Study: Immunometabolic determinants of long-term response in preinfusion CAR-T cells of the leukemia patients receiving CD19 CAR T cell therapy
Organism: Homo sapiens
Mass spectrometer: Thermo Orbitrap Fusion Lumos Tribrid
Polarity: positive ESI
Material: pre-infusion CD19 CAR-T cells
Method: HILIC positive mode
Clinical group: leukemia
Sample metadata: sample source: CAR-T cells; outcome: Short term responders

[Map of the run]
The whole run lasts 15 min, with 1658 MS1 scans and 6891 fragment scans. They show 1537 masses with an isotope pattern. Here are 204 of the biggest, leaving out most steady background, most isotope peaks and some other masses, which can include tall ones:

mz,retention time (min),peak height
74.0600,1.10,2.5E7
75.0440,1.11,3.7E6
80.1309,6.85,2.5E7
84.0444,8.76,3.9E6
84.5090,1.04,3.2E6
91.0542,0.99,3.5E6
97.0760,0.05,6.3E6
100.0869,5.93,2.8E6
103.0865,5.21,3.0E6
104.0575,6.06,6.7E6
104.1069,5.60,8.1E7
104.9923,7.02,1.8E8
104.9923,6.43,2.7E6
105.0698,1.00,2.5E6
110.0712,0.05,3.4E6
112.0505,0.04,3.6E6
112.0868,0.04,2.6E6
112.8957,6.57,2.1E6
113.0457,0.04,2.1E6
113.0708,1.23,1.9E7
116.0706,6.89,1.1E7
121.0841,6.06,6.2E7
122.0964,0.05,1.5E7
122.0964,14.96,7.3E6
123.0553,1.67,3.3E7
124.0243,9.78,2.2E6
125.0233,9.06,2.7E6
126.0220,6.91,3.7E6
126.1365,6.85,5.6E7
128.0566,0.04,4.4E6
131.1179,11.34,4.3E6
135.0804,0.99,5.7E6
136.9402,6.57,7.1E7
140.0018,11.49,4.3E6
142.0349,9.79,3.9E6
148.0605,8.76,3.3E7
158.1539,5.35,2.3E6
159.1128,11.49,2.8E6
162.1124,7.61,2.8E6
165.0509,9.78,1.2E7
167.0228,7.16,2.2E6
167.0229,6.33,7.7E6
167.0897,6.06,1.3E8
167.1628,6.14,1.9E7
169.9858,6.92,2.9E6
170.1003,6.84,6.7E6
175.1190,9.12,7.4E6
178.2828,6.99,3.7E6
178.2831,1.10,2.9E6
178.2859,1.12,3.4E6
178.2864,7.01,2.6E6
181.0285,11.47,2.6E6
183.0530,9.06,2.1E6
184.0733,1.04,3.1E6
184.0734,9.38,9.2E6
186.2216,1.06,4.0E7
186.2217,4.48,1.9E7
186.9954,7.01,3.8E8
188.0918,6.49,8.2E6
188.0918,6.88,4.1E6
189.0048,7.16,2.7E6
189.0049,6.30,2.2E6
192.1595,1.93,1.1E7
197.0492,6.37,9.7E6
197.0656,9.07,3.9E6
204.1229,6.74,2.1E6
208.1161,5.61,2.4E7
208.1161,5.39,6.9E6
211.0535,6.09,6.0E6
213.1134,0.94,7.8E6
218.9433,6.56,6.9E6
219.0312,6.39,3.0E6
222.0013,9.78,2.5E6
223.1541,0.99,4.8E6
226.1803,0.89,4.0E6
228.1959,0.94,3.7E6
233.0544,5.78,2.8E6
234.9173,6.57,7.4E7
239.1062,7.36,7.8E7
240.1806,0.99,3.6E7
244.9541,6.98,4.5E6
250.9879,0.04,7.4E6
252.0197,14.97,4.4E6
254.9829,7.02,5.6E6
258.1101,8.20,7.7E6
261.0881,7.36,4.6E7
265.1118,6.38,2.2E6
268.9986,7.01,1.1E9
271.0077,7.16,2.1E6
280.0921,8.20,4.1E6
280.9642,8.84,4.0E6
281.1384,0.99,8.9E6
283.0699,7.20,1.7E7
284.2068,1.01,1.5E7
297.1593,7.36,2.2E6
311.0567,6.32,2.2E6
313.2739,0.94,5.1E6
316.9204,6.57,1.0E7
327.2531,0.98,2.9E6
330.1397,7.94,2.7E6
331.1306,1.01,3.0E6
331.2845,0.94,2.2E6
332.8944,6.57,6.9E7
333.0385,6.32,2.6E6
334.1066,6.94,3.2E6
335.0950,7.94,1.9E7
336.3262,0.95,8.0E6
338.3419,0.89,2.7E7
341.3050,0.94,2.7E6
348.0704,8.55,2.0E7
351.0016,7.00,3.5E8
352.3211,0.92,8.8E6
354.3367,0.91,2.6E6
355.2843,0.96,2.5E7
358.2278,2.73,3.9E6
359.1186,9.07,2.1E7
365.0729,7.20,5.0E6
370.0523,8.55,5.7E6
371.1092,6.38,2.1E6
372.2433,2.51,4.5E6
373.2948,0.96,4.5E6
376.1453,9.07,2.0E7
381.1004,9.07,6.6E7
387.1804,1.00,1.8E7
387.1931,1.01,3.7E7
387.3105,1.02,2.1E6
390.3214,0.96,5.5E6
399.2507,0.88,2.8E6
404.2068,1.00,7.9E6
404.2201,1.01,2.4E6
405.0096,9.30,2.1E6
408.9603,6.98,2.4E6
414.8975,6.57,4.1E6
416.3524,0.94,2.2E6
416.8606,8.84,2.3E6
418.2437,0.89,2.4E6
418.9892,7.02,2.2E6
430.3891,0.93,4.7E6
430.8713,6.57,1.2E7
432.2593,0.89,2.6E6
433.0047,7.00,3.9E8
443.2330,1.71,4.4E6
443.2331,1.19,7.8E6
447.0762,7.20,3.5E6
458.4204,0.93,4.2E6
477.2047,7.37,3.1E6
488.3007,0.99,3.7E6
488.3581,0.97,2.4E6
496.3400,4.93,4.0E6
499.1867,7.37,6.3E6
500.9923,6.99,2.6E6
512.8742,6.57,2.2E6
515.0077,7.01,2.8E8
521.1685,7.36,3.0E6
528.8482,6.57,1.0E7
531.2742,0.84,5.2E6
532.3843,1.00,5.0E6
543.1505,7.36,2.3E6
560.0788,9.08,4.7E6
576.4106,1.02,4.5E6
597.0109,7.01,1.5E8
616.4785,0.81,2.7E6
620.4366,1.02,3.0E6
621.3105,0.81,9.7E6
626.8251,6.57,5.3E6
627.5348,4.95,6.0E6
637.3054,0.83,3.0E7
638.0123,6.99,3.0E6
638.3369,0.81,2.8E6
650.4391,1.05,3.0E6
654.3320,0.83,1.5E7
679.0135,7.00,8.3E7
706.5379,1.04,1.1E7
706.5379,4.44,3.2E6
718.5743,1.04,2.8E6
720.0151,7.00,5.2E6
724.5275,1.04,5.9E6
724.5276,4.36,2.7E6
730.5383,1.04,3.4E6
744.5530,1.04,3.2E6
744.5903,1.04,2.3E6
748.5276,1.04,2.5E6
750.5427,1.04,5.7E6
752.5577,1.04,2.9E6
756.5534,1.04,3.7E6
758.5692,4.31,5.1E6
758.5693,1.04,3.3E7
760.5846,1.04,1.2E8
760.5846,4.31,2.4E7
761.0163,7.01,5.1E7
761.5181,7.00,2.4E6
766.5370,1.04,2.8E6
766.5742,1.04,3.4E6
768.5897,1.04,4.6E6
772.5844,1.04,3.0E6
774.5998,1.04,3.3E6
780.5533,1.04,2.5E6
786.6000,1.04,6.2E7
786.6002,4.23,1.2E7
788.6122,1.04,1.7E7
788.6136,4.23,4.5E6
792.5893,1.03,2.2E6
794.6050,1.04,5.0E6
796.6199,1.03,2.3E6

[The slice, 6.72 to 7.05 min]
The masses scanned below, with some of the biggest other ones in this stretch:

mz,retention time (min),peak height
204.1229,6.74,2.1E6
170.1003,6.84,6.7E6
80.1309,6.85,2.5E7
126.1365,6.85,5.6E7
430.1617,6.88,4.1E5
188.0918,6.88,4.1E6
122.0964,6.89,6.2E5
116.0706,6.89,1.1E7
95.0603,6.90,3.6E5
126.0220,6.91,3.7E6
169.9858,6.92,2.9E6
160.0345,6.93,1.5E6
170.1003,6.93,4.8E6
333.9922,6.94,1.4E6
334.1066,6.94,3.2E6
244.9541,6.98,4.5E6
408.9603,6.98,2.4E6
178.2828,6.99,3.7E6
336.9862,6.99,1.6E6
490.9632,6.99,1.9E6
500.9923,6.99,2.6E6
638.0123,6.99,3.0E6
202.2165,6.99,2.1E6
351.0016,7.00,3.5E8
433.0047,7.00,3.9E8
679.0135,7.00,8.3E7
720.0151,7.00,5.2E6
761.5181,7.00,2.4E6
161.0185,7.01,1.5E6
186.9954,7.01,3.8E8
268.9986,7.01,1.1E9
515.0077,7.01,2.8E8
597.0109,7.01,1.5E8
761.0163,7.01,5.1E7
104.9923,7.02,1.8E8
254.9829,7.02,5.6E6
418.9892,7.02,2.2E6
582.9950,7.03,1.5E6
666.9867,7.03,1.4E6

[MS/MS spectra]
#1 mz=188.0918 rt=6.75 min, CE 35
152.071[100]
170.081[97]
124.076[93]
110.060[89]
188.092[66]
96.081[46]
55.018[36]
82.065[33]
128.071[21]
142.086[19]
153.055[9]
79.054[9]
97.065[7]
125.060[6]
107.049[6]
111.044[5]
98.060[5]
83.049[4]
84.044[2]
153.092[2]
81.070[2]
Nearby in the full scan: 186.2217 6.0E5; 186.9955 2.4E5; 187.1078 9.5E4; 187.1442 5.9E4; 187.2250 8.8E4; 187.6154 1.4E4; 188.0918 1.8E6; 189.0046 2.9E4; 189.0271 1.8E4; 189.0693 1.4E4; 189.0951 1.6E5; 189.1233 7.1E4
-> Likely formula C8H13NO4 ([M+H]+, ion C8H14NO4+).
Possible structures for C8H13NO4 [M+H]+ (probability):
- N=C(CCCC(=O)O)CCC(=O)O (in silico) 0.11
- not listed 0.89
Assigned peaks:
- 188.092: C8H14NO4+ precursor
- 170.081: C8H12NO3+ (H2O lost)
- 153.055: C8H9O3+ (H2O + NH3 lost)
- 152.071: C8H10NO2+ (2 H2O lost)
- 142.086: C7H12NO2+ (CH2O2 lost)
- 128.071: C6H10NO2+ (C2H4O2 lost)
- 125.060: C7H9O2+ (CH5NO2 lost)
- 124.076: C7H10NO+ (CH2O2 + H2O lost)
- 111.044: C6H7O2+ (C2H7NO2 lost)
- 110.060: C6H8NO+ (C2H6O3 lost)
- 107.049: C7H7O+
- 98.060: C5H8NO+ (C3H6O3 lost)
- 97.065: C6H9O+ (C2H5NO3 lost)
- 96.081: C6H10N+ (C2H4O4 lost)
- 82.065: C5H8N+
- 79.054: C6H7+
- 55.018: C3H3O+

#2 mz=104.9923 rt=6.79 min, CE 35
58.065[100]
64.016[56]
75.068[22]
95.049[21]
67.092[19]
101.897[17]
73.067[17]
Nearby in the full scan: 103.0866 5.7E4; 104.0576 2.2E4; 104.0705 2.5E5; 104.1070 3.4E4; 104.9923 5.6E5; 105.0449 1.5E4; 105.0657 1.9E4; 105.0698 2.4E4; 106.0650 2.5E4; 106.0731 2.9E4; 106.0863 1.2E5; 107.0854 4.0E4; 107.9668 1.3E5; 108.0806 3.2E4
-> No confident formula. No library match.

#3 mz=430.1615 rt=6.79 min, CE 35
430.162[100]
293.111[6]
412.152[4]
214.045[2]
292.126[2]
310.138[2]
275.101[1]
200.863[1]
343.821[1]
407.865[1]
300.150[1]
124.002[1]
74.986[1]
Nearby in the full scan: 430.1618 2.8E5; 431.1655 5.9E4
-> Losses from the precursor: H2O to 412.152. Ranked ion formulas (unconfirmed): C16H29N3NaO7S+, score 0.85. If right, neutral C16H29N3O7S, [M+Na]+. Assuming C16H29N3NaO7S+: assigned ions: 412.152 C16H27N3NaO6S+, 310.138 C12H21N3NaO5+, 293.111 C12H18N2NaO5+, 292.126 C12H19N3NaO4+. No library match.

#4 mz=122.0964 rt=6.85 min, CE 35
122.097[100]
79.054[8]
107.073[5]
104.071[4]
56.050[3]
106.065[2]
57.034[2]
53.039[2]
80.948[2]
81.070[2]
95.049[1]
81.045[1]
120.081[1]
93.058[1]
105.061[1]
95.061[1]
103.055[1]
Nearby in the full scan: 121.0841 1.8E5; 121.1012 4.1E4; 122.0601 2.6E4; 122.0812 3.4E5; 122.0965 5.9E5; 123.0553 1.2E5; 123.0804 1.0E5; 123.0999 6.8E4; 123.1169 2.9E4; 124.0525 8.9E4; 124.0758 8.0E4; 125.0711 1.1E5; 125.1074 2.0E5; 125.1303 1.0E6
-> Likely formula C8H11N ([M+H]+, ion C8H12N+).
Possible structures for C8H11N [M+H]+ (probability):
- 2,4,6-Trimethylpyridine, Cc1cc(C)nc(C)c1 0.40
- 2,3,6-trimethylpyridine, Cc1ccc(C)c(C)n1 0.06
- not listed 0.54
Assigned peaks:
- 122.097: C8H12N+ precursor
- 107.073: C7H9N+•
- 106.065: C7H8N+ (CH4 lost)
- 93.058: C6H7N+•
- 81.070: C6H9+ (C2H3N lost)
- 79.054: C6H7+ (C2H5N lost)
- 56.050: C3H6N+ (C5H6 lost)
- 53.039: C4H5+ (C4H7N lost)

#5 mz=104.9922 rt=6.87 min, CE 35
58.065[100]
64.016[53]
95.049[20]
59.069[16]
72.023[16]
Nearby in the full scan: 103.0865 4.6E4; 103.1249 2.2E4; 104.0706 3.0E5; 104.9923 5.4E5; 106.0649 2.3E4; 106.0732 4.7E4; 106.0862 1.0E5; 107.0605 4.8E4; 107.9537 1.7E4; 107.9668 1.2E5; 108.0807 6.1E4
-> No confident formula. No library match.

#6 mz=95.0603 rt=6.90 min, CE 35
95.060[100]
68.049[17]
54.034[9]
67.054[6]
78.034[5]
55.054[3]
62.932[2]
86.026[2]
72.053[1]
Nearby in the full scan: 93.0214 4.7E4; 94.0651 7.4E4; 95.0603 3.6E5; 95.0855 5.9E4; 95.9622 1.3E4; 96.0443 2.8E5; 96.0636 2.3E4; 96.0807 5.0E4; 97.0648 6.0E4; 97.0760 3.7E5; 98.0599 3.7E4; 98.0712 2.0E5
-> Composition C5H7N2+; not identified further.
Assigned peaks:
- 95.060: C5H7N2+ precursor
- 78.034: C5H4N+ (NH3 lost)
- 68.049: C4H6N+ (HCN lost)
- 55.054: C4H7+ (CN2 lost)
- 54.034: C3H4N+ (C2H3N lost)

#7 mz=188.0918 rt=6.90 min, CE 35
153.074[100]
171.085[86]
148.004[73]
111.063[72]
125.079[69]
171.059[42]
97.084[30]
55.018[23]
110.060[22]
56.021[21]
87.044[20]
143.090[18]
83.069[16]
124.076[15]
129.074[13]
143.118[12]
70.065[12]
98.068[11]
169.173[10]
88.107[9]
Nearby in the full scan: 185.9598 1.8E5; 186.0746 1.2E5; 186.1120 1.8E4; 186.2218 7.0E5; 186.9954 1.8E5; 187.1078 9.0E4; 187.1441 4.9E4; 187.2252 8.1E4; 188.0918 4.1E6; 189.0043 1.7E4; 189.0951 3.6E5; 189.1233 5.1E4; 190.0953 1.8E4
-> Best ion formula, uncertain: C8H14NO4+. Some main peaks are unassigned, so the spectrum may be mixed.

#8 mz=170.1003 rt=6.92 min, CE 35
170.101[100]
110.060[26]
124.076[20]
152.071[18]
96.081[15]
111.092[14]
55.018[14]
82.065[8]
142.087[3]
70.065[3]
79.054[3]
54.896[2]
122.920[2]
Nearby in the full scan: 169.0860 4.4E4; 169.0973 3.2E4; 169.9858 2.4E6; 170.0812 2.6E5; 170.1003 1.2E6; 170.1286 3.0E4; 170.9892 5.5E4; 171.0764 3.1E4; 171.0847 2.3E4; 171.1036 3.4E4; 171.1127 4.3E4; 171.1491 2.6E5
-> Small ions: 96.081 C6H10N+, 82.065 C5H8N+, 79.054 C6H7+, 70.065 C4H8N+. No confident formula. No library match. The spectrum may be mixed.

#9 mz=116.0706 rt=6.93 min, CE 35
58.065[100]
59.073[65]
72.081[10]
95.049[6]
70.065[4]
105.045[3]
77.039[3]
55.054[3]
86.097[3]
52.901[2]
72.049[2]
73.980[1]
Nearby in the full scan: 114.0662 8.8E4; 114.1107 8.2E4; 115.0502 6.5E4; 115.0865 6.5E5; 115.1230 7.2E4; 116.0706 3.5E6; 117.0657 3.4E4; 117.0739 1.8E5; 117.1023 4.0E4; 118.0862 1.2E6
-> Composition C5H10NO2+; not identified further.
Assigned peaks:
- 72.081: C4H10N+ (CO2 lost)
- 70.065: C4H8N+ (CH2O2 lost)
- 58.065: C3H8N+ (C2H2O2 lost)

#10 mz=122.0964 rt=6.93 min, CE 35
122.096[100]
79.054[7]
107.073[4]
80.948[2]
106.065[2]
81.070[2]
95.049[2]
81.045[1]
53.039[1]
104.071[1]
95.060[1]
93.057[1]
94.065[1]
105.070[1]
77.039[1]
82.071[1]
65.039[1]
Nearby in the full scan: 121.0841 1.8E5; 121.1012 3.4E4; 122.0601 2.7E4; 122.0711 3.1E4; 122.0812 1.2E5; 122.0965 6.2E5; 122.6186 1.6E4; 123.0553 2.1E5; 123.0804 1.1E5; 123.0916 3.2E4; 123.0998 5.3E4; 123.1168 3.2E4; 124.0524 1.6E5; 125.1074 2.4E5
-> Likely formula C8H11N ([M+H]+, ion C8H12N+). Likely class: Pyridines and derivatives.
Possible structures for C8H11N [M+H]+ (probability):
- 2,4,6-Trimethylpyridine, Cc1cc(C)nc(C)c1 0.40
- 2,3,6-trimethylpyridine, Cc1ccc(C)c(C)n1 0.06
- not listed 0.54
Assigned peaks:
- 122.096: C8H12N+ precursor
- 107.073: C7H9N+•
- 106.065: C7H8N+ (CH4 lost)
- 105.070: C8H9+ (NH3 lost)
- 94.065: C6H8N+ (C2H4 lost)
- 81.070: C6H9+ (C2H3N lost)
- 79.054: C6H7+ (C2H5N lost)
- 77.039: C6H5+ (C2H7N lost)
- 65.039: C5H5+ (C3H7N lost)
- 53.039: C4H5+ (C4H7N lost)

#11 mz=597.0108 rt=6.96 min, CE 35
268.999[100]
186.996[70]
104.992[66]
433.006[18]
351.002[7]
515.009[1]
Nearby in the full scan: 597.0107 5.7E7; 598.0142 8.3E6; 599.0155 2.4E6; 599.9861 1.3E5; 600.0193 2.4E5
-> Probably not a sample metabolite as such: salt cluster ion, C14H21O14Na8+.

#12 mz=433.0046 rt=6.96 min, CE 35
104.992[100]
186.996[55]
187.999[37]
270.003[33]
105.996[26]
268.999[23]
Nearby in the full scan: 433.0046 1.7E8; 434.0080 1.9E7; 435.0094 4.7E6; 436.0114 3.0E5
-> Probably not a sample metabolite as such: salt cluster ion, C10H15O10Na6+.

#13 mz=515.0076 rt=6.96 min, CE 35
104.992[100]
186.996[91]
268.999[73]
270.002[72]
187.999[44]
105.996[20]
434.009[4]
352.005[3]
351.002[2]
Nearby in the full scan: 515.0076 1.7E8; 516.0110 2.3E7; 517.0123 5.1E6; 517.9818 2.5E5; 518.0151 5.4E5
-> Probably not a sample metabolite as such: salt cluster ion, C12H18O12Na7+.

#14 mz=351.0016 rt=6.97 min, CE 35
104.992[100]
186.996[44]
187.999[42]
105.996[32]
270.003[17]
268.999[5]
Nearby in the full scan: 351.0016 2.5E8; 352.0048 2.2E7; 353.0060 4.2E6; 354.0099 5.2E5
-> Probably not a sample metabolite as such: salt cluster ion, C8H12O8Na5+.

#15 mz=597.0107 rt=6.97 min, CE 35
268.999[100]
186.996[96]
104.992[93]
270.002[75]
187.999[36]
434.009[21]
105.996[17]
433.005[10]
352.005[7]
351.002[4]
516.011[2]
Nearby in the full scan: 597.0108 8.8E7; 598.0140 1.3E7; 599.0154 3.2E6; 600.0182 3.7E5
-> Probably not a sample metabolite as such: salt cluster ion, C14H21O14Na8+.

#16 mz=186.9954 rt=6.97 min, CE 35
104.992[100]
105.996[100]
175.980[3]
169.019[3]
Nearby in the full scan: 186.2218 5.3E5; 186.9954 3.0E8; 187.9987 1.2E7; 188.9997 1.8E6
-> Probably not a sample metabolite as such: salt cluster ion, C4H6O4Na3+. This scan alone may not settle the call.

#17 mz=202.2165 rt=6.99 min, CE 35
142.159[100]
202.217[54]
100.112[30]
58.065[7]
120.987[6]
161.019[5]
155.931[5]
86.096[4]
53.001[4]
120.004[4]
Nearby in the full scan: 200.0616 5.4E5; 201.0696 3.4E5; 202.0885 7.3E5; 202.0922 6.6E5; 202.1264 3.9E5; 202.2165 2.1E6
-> Likely formula C12H27NO ([M+H]+, ion C12H28NO+). Likely class: Organonitrogen compounds.
Possible structures for C12H27NO [M+H]+ (probability):
- 4-(dibutylamino)butan-2-ol, CCCCN(CCCC)CCC(C)O (in silico) 0.11
- not listed 0.89
Assigned peaks:
- 202.217: C12H28NO+ precursor
- 142.159: C9H20N+ (C3H8O lost)
- 100.112: C6H14N+
- 86.096: C5H12N+
- 58.065: C3H8N+

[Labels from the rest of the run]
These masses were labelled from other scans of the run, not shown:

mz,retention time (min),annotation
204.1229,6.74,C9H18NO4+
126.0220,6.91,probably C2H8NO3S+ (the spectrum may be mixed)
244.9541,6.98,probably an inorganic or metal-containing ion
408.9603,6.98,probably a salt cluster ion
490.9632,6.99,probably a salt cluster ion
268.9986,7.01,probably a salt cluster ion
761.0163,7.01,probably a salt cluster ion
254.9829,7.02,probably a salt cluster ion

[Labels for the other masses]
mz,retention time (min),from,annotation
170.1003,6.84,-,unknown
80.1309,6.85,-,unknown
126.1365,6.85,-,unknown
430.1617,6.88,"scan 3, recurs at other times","unknown (perhaps background, or a peak's tail)"
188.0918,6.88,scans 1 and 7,probably C8H13NO4 [M+H]+
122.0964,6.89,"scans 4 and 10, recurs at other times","probably C8H11N [M+H]+ (perhaps background, or a peak's tail)"
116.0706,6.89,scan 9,C5H10NO2+
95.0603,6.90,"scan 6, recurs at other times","C5H7N2+ (perhaps background, or a peak's tail)"
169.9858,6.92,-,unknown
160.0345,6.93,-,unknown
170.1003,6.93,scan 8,unknown
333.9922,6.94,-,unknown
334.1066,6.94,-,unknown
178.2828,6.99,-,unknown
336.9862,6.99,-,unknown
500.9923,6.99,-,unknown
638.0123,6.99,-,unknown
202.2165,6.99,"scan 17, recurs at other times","probably C12H27NO [M+H]+ (perhaps background, or a peak's tail)"
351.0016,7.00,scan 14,probably a salt cluster ion
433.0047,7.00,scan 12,probably a salt cluster ion
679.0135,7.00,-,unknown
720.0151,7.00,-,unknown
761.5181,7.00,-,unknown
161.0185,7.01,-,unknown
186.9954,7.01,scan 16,probably a salt cluster ion
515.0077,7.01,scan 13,probably a salt cluster ion
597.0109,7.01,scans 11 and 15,probably a salt cluster ion
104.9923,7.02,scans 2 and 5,unknown
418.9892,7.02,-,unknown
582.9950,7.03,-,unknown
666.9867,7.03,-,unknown